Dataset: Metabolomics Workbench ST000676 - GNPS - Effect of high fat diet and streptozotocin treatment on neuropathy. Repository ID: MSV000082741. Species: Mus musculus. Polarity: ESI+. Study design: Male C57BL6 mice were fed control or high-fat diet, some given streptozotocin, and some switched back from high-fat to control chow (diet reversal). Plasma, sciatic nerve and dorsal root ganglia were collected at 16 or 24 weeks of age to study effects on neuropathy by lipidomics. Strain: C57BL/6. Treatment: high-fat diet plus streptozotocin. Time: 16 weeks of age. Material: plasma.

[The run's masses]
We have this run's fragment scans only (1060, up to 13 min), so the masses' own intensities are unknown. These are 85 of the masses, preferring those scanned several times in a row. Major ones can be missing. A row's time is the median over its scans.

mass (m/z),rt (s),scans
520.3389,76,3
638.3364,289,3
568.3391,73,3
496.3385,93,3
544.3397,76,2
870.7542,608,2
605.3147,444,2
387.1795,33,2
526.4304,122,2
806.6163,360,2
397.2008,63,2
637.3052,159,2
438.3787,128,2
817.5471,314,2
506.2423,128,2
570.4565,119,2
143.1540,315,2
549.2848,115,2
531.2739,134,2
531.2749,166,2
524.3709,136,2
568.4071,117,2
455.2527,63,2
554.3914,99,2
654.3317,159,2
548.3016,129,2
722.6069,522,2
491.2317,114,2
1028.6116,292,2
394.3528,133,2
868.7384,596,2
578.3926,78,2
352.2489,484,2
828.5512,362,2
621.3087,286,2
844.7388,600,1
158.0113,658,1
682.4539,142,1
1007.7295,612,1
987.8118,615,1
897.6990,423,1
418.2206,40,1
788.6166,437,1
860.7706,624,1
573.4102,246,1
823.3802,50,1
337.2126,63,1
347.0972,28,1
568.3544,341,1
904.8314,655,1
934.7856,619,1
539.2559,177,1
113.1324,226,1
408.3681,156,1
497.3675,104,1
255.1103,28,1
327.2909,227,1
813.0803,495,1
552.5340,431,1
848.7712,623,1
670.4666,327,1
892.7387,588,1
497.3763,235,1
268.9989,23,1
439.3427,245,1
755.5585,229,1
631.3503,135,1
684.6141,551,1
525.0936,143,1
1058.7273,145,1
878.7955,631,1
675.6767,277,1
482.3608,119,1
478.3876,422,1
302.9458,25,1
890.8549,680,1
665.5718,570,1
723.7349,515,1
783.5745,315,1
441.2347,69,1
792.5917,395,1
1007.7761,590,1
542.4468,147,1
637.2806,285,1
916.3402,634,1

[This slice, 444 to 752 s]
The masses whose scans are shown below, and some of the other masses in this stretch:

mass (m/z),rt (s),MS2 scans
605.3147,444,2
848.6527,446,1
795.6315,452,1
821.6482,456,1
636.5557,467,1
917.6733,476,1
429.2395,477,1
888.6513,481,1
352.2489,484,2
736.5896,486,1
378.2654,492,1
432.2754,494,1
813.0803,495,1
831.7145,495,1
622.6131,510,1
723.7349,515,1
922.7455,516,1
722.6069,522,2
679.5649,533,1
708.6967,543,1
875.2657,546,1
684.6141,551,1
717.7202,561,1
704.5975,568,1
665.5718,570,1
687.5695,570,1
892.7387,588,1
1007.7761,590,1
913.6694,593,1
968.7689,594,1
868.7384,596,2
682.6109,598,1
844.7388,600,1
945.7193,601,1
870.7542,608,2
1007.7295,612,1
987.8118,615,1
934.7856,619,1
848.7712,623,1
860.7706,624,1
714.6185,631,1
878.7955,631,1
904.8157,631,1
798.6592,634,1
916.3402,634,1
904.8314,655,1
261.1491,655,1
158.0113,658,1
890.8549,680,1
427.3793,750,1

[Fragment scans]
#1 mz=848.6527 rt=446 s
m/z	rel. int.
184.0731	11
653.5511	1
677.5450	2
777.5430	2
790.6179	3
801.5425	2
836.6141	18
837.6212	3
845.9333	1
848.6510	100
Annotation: Level 3: PC O-42:6 | C50H90NO7P | [M+H]+. Sum composition; the individual chains are not resolved.
Assigned peaks: 184.0731 C5H15NO4P+; 677.5450 C38H78O7P+ (C12H13N lost); 790.6179 C48H87O6P+•; 848.6510 precursor

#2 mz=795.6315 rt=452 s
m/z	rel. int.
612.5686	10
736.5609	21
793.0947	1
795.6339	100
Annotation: Likely formula C44H89N2O6P ([M+Na]+, ion C44H89N2NaO6P+). Estimated probability 0.97.
Assigned peaks: 736.5609 C41H80NNaO6P+ (C3H9N lost); 795.6339 precursor

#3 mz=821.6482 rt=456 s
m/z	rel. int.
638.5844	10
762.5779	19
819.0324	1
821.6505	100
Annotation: Likely formula C46H91N2O6P ([M+Na]+, ion C46H91N2NaO6P+). Estimated probability 0.98. Likely class: Sphingolipids.
Assigned peaks: 762.5779 C43H82NNaO6P+ (C3H9N lost); 821.6505 precursor

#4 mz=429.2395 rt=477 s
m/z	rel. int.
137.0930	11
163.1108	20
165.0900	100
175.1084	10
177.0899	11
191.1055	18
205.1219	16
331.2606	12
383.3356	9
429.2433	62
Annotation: Ion formula probably C24H38KO4+. Another ion of the same compound would help confirm this. Estimated probability 0.77.
Assigned peaks: 163.1108 C11H15O+; 165.0900 C10H13O2+; 177.0899 C11H13O2+; 191.1055 C12H15O2+; 205.1219 C13H17O2+; 331.2606 C22H35O2+ (C2H3KO2 lost); 429.2433 precursor

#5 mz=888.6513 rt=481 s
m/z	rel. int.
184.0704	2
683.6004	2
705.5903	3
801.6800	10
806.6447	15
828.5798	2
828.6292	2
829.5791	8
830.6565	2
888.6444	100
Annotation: Neutral losses: C3H9N to 829.5791, C2H4O2 to 828.6292. No confident formula. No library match.

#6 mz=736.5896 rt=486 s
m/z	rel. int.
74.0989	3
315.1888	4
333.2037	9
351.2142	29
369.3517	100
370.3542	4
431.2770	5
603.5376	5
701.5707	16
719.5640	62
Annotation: Likely formula C47H74O5 ([M+NH4]+, ion C47H78NO5+). Estimated probability 0.91.
Assigned peaks: 333.2037 C20H29O4+; 351.2142 C20H31O5+; 369.3517 C27H45+; 431.2770 C26H39O5+; 701.5707 C47H75NO3+•; 719.5640 C47H75O5+ (NH3 lost)

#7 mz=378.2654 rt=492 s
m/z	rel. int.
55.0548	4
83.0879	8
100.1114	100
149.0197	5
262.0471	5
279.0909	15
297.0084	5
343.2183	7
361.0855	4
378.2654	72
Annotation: Likely formula C22H35NO4 ([M+H]+, ion C22H36NO4+). Estimated probability 0.92. Likely class: Benzene and substituted derivatives.
Assigned peaks: 55.0548 C4H7+; 100.1114 C6H14N+; 378.2654 precursor

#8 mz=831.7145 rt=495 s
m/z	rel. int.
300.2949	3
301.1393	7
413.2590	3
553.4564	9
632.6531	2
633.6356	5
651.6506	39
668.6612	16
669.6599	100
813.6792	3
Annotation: Tentatively the lipid HexCer 42:0;O3 (C48H95NO9, [M+H]+). The selected precursor is its M+1 isotope peak. Estimated probability 0.52.

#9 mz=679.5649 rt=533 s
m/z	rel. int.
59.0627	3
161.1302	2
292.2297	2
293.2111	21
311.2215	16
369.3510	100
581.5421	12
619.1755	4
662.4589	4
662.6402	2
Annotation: Composition C45H75O4+; not identified further. Estimated probability 0.98. Likely class: Steroids and steroid derivatives.
Assigned peaks: 293.2111 C18H29O3+; 311.2215 C18H31O4+; 369.3510 C27H45+

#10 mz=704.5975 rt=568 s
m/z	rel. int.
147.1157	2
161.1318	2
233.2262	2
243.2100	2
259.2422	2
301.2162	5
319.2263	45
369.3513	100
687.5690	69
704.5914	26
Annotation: Likely the lipid CE 20:5;O (C47H74O3, [M+NH4]+). Estimated probability 0.88.
Assigned peaks: 301.2162 C20H29O2+; 319.2263 C20H31O3+; 369.3513 C27H45+; 687.5690 C47H75O3+ (NH3 lost); 704.5914 precursor

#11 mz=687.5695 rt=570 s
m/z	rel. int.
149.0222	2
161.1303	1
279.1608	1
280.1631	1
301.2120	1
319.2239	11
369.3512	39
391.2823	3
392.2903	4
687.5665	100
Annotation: Comes out with scan 10, and the two masses fit one molecule, C47H74O3, as [M+NH4]+ there and [M+H]+ here. That would make the ion C47H75O3+.
Assigned peaks: 149.0222 C8H5O3+; 319.2239 C20H31O3+; 369.3512 C27H45+; 687.5665 precursor

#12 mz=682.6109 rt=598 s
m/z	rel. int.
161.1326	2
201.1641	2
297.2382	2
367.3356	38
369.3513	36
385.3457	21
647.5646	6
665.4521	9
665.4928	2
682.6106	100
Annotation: [M+NH4]+ of CE 18:2;O, C45H76O3. Estimated probability 0.90.
Assigned peaks: 161.1326 C12H17+; 201.1641 C15H21+; 367.3356 C27H43+; 369.3513 C27H45+; 385.3457 C27H45O+; 682.6106 precursor

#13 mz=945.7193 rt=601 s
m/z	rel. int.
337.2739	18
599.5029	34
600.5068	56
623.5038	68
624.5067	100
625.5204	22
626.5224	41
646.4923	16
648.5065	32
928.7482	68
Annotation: Ion formula probably C60H97O8+. Estimated probability 0.69.
Assigned peaks: 337.2739 C21H37O3+; 599.5029 C39H67O4+; 600.5068 C39H68O4+•; 623.5038 C41H67O4+; 624.5067 C41H68O4+•; 625.5204 C41H69O4+; 626.5224 C41H70O4+•; 646.4923 C43H66O4+•; 648.5065 C43H68O4+•

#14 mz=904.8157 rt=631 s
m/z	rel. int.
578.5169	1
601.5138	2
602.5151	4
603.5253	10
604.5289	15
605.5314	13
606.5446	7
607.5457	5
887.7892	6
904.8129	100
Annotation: Formula only (level 4): ion C60H106NO4+; adduct uncertain.
Assigned peaks: 578.5169 C36H68NO4+; 601.5138 C39H69O4+; 602.5151 C38H68NO4+; 603.5253 C38H69NO4+•; 604.5289 C38H70NO4+; 605.5314 C42H69O2+; 606.5446 C38H72NO4+; 607.5457 C42H71O2+; 887.7892 C60H103O4+ (NH3 lost); 904.8129 precursor

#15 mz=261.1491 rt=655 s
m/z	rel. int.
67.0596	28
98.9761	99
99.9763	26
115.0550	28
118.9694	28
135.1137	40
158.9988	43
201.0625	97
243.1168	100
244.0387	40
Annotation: Small ions: 115.0550 C9H7+. No confident formula. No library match.

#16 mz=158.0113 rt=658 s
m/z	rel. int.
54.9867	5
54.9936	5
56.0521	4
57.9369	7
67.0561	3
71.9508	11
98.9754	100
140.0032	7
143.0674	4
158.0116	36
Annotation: Reads as inorganic or metal-containing ion. Estimated probability 0.80.

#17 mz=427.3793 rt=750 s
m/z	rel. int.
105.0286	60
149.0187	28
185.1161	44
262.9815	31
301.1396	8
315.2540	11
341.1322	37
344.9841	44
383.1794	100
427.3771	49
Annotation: Composition C26H51O4+; not identified further. Much of the strong signal is not assigned to this ion.

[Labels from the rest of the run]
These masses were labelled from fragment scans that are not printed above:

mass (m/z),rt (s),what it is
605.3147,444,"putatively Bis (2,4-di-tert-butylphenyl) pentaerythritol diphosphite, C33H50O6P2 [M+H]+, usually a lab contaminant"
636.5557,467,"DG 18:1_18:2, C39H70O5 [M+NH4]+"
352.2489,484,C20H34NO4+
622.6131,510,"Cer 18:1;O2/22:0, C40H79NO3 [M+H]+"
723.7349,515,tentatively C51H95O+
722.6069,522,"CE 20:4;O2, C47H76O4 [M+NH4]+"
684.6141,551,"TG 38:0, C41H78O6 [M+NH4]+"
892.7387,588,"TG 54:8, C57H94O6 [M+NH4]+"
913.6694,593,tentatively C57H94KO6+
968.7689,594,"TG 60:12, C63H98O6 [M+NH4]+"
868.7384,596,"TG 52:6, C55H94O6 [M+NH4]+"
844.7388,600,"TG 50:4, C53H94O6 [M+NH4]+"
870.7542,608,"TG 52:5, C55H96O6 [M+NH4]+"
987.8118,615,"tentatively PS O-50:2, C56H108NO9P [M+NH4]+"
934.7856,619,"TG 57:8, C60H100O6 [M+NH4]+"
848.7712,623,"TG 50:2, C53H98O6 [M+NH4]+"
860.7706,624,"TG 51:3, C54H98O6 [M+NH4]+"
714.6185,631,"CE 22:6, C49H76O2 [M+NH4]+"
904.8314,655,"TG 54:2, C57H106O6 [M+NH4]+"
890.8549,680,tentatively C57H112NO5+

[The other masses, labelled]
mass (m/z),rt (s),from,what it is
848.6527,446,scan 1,"PC O-42:6, C50H90NO7P [M+H]+"
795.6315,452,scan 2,probably C44H89N2O6P [M+Na]+
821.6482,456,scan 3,probably C46H91N2O6P [M+Na]+
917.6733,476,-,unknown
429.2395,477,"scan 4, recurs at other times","tentatively C24H38KO4+ (perhaps background, or a peak's tail)"
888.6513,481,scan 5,unknown
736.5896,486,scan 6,probably C47H74O5 [M+NH4]+
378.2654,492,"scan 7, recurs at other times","probably C22H35NO4 [M+H]+ (perhaps background, or a peak's tail)"
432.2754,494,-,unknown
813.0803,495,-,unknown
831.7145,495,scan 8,perhaps an isotope peak of C48H96NO9+
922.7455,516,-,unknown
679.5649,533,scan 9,C45H75O4+
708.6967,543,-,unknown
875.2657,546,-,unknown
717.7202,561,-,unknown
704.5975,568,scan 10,"likely CE 20:5;O, C47H74O3 [M+NH4]+"
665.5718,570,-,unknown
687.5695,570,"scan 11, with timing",probably [M+H]+ of the molecule that gives 704.5975 (likely CE 20:5;O)
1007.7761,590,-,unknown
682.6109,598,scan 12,"CE 18:2;O, C45H76O3 [M+NH4]+"
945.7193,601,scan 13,tentatively C60H97O8+
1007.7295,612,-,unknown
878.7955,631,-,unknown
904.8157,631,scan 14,C60H106NO4+
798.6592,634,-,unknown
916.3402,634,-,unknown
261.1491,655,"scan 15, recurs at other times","unknown (perhaps background, or a peak's tail)"
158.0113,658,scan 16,probably an inorganic or metal-containing ion
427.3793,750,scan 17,probably C26H51O4+ (the spectrum may be mixed)

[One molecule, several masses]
- At 568 s, 2 masses probably come from one molecule, likely CE 20:5;O (C47H74O3): 704.5975 [M+NH4]+ and 687.5695 [M+H]+.